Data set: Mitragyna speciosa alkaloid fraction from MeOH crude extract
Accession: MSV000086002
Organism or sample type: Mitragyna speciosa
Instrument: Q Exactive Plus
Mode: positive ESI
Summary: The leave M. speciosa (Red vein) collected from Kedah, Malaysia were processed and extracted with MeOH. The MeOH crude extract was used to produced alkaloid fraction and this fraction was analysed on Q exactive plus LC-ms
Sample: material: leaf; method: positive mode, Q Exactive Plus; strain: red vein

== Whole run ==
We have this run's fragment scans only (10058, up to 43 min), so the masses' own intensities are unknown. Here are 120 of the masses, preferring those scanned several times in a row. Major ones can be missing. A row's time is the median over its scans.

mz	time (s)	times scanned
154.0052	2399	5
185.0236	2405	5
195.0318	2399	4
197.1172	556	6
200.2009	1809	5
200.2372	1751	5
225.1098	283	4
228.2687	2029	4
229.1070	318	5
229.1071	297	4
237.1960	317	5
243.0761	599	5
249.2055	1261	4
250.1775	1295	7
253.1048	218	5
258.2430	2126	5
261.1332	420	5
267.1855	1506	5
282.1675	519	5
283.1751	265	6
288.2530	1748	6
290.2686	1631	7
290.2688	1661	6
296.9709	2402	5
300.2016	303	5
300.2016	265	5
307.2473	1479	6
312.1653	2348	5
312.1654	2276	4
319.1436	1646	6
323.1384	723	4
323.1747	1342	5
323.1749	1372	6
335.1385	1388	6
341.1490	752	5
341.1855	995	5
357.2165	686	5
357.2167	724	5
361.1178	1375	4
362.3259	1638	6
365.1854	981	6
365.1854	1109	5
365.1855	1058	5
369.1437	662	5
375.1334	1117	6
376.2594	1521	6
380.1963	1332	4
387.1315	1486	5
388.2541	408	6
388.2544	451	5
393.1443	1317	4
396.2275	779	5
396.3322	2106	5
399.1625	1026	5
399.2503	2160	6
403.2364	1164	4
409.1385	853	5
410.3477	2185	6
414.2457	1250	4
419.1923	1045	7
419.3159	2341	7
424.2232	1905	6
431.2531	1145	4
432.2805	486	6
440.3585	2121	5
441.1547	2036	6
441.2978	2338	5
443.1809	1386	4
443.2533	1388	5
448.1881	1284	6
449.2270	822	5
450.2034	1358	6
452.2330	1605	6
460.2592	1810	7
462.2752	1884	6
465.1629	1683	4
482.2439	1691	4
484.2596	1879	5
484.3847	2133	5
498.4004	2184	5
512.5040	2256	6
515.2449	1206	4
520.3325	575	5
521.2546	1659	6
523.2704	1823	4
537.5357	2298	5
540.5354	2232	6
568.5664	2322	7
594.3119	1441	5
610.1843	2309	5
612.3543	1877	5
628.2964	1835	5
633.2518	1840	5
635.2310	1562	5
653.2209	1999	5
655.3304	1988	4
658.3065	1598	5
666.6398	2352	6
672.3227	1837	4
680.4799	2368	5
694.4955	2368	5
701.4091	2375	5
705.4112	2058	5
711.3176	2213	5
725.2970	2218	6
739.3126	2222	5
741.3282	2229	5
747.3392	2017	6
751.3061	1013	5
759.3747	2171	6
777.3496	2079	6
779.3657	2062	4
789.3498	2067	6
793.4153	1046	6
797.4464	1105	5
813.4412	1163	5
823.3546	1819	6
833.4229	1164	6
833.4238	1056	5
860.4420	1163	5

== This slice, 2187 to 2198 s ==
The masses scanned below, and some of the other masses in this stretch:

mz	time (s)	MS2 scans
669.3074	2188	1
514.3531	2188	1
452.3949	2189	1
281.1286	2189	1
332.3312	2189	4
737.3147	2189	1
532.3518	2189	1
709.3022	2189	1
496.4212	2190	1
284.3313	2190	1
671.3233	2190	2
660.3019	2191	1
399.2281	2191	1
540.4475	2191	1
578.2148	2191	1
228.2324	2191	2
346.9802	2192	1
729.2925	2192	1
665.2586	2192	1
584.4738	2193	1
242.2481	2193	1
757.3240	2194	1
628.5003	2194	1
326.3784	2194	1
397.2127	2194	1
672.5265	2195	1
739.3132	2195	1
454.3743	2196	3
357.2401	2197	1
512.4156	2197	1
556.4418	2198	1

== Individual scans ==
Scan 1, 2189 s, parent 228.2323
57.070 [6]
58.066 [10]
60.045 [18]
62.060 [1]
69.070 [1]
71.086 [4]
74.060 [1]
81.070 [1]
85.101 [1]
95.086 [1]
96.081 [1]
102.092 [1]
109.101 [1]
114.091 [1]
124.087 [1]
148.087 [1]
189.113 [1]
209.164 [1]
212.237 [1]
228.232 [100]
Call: The ion is C14H30NO+. Confidence 0.99.
Structure candidates for C14H29NO [M+H]+, most likely first:
- N-dodecylacetamide, CCCCCCCCCCCCNC(C)=O, p=12%
- none of these, p=88%
Annotated peaks:
- 228.232 C14H30NO+ (precursor)
- 114.091 C6H12NO+ (C8H18 lost)
- 96.081 C6H10N+
- 95.086 C7H11+
- 85.101 C6H13+ (C8H17NO lost)
- 71.086 C5H11+ (C9H19NO lost)
- 62.060 C2H8NO+ (C12H22 lost)
- 60.045 C2H6NO+ (C12H24 lost)
- 58.066 C3H8N+ (C11H22O lost)
- 57.070 C4H9+ (C10H21NO lost)

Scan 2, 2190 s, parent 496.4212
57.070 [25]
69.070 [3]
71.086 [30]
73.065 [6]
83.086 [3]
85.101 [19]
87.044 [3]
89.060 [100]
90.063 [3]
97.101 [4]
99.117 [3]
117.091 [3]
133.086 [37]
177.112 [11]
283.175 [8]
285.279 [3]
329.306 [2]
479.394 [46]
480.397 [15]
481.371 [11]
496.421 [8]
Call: Tentatively 3,6,9,12,15,18-Hexaoxadotriacontan-1-ol, CCCCCCCCCCCCCCOCCOCCOCCOCCOCCOCCO or a related isomer (C26H54O7, [M+NH4]+). Confidence 0.52.
Structure candidates for C26H54O7 [M+NH4]+, most likely first:
- 3,6,9,12,15,18-Hexaoxadotriacontan-1-ol, CCCCCCCCCCCCCCOCCOCCOCCOCCOCCOCCO, p=35%
- none of these, p=65%
Annotated peaks:
- 496.421 C26H58NO7+ (precursor)
- 479.394 C26H55O7+ (NH3 lost)
- 283.175 C12H27O7+
- 85.101 C6H13+
- 73.065 C4H9O+
- 71.086 C5H11+
- 57.070 C4H9+

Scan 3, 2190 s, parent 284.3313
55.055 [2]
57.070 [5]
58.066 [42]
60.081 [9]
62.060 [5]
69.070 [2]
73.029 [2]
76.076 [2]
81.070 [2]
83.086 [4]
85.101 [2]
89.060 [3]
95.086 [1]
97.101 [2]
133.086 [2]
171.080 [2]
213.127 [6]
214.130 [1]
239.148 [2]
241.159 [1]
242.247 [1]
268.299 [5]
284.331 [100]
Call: Tentatively cetrimonium, CCCCCCCCCCCCCCCC[N+](C)(C)C or a related isomer (C19H42N, [M]+). Confidence 0.62. Likely class: Organonitrogen compounds.
Annotated peaks:
- 284.331 C19H42N+ (precursor)
- 268.299 C18H38N+ (CH4 lost)
- 85.101 C6H13+ (C13H29N lost)
- 83.086 C6H11+
- 69.070 C5H9+
- 60.081 C3H10N+
- 58.066 C3H8N+
- 57.070 C4H9+
- 55.055 C4H7+

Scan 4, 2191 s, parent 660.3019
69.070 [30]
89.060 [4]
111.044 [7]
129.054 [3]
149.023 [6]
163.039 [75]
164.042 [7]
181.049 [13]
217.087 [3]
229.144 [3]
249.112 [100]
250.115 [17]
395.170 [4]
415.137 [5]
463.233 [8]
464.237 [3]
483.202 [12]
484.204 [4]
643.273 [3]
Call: Fragments with one fitting formula: 69.070 C5H9+.

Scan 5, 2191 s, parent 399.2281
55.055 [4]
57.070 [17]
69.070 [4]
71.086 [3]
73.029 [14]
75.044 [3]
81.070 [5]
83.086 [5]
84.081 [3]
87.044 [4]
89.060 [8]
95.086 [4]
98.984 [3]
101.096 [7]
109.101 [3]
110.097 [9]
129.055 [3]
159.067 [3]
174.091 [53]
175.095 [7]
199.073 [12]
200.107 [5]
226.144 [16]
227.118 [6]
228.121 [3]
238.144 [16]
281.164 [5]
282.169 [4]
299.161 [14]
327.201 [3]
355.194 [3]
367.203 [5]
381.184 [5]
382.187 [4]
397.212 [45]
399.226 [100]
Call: [M+H]+ of C23H30N2O4; probably Mitragynine, CCC1CN2CCc3c([nH]c4cccc(OC)c34)C2CC1C(=COC)C(=O)OC or a near isomer. Confidence 0.89.
Structure candidates for C23H30N2O4 [M+H]+, most likely first:
- Mitragynine, CCC1CN2CCc3c([nH]c4cccc(OC)c34)C2CC1C(=COC)C(=O)OC, p=12%
- none of these, p=88%
Annotated peaks:
- 399.226 C23H31N2O4+ (precursor)
- 367.203 C22H27N2O3+ (CH4O lost)
- 282.169 C15H24NO4+ (C8H7N lost)
- 281.164 C18H21N2O+ (C5H10O3 lost)
- 238.144 C13H20NO3+ (C10H11NO lost)
- 227.118 C14H15N2O+ (C9H16O3 lost)
- 226.144 C12H20NO3+ (C11H11NO lost)
- 200.107 C13H14NO+ (C10H17NO3 lost)
- 199.073 C8H11N2O4+
- 174.091 C11H12NO+
- 129.055 C6H9O3+
- 110.097 C7H12N+
- 109.101 C8H13+
- 101.096 C6H13O+
- 95.086 C7H11+
- 87.044 C4H7O2+
- 84.081 C5H10N+
- 83.086 C6H11+
- 81.070 C6H9+
- 75.044 C3H7O2+
- 73.029 C3H5O2+
- 71.086 C5H11+
- 69.070 C5H9+
- 57.070 C4H9+
- 55.055 C4H7+

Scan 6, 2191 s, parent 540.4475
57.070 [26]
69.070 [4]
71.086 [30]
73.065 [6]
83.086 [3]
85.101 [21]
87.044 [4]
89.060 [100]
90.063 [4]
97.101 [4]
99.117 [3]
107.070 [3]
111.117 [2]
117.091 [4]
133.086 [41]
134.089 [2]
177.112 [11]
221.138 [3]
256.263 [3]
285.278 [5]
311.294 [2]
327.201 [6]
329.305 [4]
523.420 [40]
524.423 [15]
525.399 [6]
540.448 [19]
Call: Tentatively CCCCCCCCCCCCCCOCCOCCOCCOCCOCCOCCOCCO or a related isomer (C28H58O8, [M+NH4]+). Confidence 0.51.
Annotated peaks:
- 540.448 C28H62NO8+ (precursor)
- 523.420 C28H59O8+ (NH3 lost)
- 327.201 C14H31O8+
- 285.278 C18H37O2+
- 85.101 C6H13+
- 73.065 C4H9O+
- 71.086 C5H11+
- 69.070 C5H9+
- 57.070 C4H9+

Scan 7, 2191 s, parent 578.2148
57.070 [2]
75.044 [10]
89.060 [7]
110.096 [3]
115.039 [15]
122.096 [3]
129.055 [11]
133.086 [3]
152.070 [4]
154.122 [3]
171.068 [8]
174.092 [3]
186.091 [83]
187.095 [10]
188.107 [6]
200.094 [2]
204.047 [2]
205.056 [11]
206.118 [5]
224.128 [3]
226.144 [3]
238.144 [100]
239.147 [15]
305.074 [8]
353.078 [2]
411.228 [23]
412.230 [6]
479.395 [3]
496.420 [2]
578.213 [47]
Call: Fragments with one fitting formula: 115.039 C5H7O3+, 89.060 C4H9O2+, 75.044 C3H7O2+.

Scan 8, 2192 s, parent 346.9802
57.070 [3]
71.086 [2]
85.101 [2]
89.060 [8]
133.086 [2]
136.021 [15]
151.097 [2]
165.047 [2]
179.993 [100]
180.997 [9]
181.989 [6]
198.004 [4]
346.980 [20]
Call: Fragments with one fitting formula: 89.060 C4H9O2+.

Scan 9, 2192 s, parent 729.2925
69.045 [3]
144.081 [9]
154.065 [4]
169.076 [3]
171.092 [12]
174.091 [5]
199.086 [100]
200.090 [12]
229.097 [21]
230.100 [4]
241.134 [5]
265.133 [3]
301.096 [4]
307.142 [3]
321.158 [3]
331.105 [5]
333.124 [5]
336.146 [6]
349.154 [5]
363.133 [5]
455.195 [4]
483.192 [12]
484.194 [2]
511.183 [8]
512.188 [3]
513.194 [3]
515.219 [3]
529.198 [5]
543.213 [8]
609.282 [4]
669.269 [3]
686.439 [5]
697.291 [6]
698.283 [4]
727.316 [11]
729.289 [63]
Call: Fragments with one fitting formula: 171.092 C11H11N2+, 144.081 C10H10N+.

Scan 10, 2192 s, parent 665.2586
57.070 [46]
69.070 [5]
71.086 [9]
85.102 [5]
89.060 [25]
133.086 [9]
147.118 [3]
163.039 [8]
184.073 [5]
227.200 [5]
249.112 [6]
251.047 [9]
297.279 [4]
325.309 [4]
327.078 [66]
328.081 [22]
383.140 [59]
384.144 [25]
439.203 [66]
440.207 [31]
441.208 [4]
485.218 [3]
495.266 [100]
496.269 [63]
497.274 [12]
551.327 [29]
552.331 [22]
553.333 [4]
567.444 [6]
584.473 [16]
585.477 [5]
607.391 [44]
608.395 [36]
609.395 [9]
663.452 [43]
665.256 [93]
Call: Fragments with one fitting formula: 133.086 C6H13O3+, 89.060 C4H9O2+, 71.086 C5H11+, 69.070 C5H9+, 57.070 C4H9+.

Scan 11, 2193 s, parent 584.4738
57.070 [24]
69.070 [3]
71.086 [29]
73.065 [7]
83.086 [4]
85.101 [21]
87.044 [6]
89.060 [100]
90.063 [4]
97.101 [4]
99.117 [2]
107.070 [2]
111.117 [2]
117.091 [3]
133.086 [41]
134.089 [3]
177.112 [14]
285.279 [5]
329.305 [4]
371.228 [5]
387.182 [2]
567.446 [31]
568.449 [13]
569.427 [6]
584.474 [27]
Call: The ion is C30H66NO9+. Confidence 1.00.
Annotated peaks:
- 584.474 C30H66NO9+ (precursor)
- 567.446 C30H63O9+ (NH3 lost)
- 371.228 C16H35O9+
- 285.279 C18H37O2+
- 177.112 C8H17O4+
- 133.086 C6H13O3+
- 97.101 C7H13+
- 89.060 C4H9O2+
- 87.044 C4H7O2+
- 85.101 C6H13+
- 73.065 C4H9O+
- 71.086 C5H11+
- 57.070 C4H9+

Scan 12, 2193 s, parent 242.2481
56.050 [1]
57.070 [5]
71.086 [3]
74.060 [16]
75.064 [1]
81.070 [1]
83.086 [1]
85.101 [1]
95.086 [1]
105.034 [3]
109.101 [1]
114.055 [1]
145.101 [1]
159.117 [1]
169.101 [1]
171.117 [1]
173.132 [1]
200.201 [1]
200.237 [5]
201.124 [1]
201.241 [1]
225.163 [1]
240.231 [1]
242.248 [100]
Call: Ion C15H32NO+, likely [M+H]+ of C15H31NO; structure open. Confidence 0.72.
Structure candidates for C15H31NO [M+H]+, most likely first:
- N-dodecyl-N-methylacetamide, CCCCCCCCCCCCN(C)C(C)=O, p=24%
- N-tridecylacetamide, CCCCCCCCCCCCCNC(C)=O, p=8%
- none of these, p=68%
Annotated peaks:
- 242.248 C15H32NO+ (precursor)
- 200.237 C13H30N+ (C2H2O lost)
- 200.201 C12H26NO+ (C3H6 lost)
- 109.101 C8H13+
- 95.086 C7H11+
- 85.101 C6H13+ (C9H19NO lost)
- 83.086 C6H11+ (C9H21NO lost)
- 81.070 C6H9+
- 74.060 C3H8NO+ (C12H24 lost)
- 71.086 C5H11+ (C10H21NO lost)
- 57.070 C4H9+ (C11H23NO lost)
- 56.050 C3H6N+ (C12H26O lost)

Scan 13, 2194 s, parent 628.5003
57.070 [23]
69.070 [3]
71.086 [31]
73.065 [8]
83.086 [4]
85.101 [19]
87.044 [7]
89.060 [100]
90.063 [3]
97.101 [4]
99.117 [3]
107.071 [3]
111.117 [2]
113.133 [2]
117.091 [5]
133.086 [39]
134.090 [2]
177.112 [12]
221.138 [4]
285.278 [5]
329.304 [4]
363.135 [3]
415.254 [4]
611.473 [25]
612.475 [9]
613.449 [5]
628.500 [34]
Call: Ion C32H70NO10+, likely [M+NH4]+ of C32H66O10; structure open. Confidence 0.98.
Annotated peaks:
- 628.500 C32H70NO10+ (precursor)
- 611.473 C32H67O10+ (NH3 lost)
- 415.254 C18H39O10+
- 329.304 C20H41O3+
- 285.278 C18H37O2+
- 221.138 C10H21O5+
- 177.112 C8H17O4+
- 133.086 C6H13O3+
- 117.091 C6H13O2+
- 97.101 C7H13+
- 89.060 C4H9O2+
- 87.044 C4H7O2+
- 85.101 C6H13+
- 83.086 C6H11+
- 73.065 C4H9O+
- 71.086 C5H11+
- 57.070 C4H9+

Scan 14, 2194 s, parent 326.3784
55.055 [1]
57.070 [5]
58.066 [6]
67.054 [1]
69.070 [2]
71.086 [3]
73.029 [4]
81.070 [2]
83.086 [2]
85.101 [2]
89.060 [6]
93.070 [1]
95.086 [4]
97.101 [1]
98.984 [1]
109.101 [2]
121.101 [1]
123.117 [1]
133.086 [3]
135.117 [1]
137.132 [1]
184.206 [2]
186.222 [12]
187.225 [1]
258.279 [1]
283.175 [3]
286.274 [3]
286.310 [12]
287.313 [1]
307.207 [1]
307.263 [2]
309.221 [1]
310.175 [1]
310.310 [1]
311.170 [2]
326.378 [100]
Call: Tentative composition C22H48N+.

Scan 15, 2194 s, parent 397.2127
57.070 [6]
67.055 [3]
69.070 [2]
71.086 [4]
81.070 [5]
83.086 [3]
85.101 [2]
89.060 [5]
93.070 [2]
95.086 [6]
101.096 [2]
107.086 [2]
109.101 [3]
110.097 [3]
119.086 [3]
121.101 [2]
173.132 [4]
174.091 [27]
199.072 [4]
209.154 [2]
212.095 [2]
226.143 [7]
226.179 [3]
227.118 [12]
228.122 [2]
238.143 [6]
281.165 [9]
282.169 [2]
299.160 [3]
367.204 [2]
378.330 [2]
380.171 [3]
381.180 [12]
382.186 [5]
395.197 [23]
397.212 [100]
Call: Ion C23H29N2O4+, likely [M+H]+ of C23H28N2O4; structure open. Confidence 0.96.
Annotated peaks:
- 397.212 C23H29N2O4+ (precursor)
- 381.180 C22H25N2O4+ (CH4 lost)
- 367.204 C22H27N2O3+ (CH2O lost)
- 281.165 C18H21N2O+ (C5H8O3 lost)
- 238.143 C13H20NO3+ (C10H9NO lost)
- 227.118 C14H15N2O+ (C9H14O3 lost)
- 226.143 C12H20NO3+ (C11H9NO lost)
- 209.154 C13H21O2+ (C10H8N2O2 lost)
- 199.072 C8H11N2O4+ (C15H18 lost)
- 174.091 C11H12NO+
- 173.132 C13H17+
- 121.101 C9H13+
- 119.086 C9H11+
- 110.097 C7H12N+
- 109.101 C8H13+
- 107.086 C8H11+
- 101.096 C6H13O+
- 95.086 C7H11+
- 93.070 C7H9+
- 85.101 C6H13+
- 83.086 C6H11+
- 81.070 C6H9+
- 71.086 C5H11+
- 69.070 C5H9+
- 67.055 C5H7+
- 57.070 C4H9+

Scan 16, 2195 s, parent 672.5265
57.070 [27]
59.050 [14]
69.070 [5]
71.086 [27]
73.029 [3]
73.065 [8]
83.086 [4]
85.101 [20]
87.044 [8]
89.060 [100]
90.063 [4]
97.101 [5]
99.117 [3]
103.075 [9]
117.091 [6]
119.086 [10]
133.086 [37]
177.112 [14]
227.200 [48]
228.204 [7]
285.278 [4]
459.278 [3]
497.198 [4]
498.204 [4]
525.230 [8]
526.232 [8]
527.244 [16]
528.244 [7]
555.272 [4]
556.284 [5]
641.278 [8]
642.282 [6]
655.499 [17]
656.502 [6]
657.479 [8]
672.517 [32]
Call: Tentatively CCCCCCCCCCCCCCOCCOCCOCCOCCOCCOCCOCCOCCOCCOCCO or a related isomer (C34H70O11, [M+NH4]+). Confidence 0.51.
Structure candidates for C34H70O11 [M+NH4]+, most likely first:
- CCCCCCCCCCCCCCOCCOCCOCCOCCOCCOCCOCCOCCOCCOCCO, p=38%
- CCCCCCCCOCCOCCOCCOCCOCCOCCOCCOCCOCCOCCOCCCCCC, p=7%
- CCCCCCCCCCCCCOCCOCCOCCOCCOCCOCCOCCOCCOCCOCCCO, p=6%
- CCCCCCCOCCOCCOCCOCCOCCOCCOCCOCCOCCOCCOCCCCCCC, p=6%
- none of these, p=43%
Annotated peaks:
- 655.499 C34H71O11+ (NH3 lost)
- 227.200 C14H27O2+
- 177.112 C8H17O4+
- 133.086 C6H13O3+
- 119.086 C9H11+
- 117.091 C6H13O2+
- 103.075 C5H11O2+
- 97.101 C7H13+
- 89.060 C4H9O2+
- 87.044 C4H7O2+
- 85.101 C6H13+
- 73.065 C4H9O+
- 71.086 C5H11+
- 69.070 C5H9+
- 59.050 C3H7O+
- 57.070 C4H9+

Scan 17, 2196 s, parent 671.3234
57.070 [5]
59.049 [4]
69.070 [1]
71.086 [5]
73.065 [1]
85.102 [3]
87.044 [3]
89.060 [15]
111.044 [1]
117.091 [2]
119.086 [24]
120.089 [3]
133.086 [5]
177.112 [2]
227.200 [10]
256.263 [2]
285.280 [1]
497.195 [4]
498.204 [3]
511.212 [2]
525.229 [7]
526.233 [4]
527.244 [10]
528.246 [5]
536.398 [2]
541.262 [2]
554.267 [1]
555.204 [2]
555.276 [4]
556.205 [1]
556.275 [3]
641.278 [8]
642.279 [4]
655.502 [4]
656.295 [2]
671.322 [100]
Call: Fragments with one fitting formula: 119.086 C9H11+, 89.060 C4H9O2+, 87.044 C4H7O2+, 85.102 C6H13+, 71.086 C5H11+, 59.049 C3H7O+, 57.070 C4H9+. Ranked ion formulas (unconfirmed): C28H51N2O16+ 0.13.

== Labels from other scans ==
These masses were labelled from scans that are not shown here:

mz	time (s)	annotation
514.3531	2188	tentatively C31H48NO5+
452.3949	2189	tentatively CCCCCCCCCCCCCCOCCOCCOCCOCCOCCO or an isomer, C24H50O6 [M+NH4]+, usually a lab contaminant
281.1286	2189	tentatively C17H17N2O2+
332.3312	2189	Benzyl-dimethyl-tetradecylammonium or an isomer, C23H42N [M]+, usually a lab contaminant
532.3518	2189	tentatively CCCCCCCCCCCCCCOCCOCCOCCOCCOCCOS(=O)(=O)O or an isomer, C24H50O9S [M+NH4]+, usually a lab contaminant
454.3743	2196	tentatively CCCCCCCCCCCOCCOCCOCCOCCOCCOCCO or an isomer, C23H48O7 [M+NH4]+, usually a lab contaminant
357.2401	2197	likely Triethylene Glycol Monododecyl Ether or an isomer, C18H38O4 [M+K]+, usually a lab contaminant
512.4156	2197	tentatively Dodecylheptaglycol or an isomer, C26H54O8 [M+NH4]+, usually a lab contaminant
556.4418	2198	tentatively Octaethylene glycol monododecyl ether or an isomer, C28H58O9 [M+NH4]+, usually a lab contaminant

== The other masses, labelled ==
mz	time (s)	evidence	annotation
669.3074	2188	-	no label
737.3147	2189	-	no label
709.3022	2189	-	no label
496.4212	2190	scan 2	tentatively 3,6,9,12,15,18-Hexaoxadotriacontan-1-ol or an isomer, C26H54O7 [M+NH4]+, usually a lab contaminant
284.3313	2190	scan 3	tentatively cetrimonium or an isomer, C19H42N [M]+, usually a lab contaminant
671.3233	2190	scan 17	no label
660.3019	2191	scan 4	no label
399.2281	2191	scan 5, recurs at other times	likely Mitragynine or an isomer, C23H30N2O4 [M+H]+ (perhaps background, or a peak's tail)
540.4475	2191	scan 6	tentatively CCCCCCCCCCCCCCOCCOCCOCCOCCOCCOCCOCCO or an isomer, C28H58O8 [M+NH4]+, usually a lab contaminant
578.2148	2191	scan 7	no label
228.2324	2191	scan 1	C14H30NO+
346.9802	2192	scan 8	no label
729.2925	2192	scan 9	no label
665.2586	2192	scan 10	no label
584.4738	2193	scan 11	C30H66NO9+
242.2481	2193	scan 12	probably C15H31NO [M+H]+
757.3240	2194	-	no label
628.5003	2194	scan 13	probably C32H66O10 [M+NH4]+
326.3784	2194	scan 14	tentatively C22H48N+
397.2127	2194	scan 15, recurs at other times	probably C23H28N2O4 [M+H]+ (perhaps background, or a peak's tail)
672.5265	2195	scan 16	tentatively CCCCCCCCCCCCCCOCCOCCOCCOCCOCCOCCOCCOCCOCCOCCO or an isomer, C34H70O11 [M+NH4]+, usually a lab contaminant
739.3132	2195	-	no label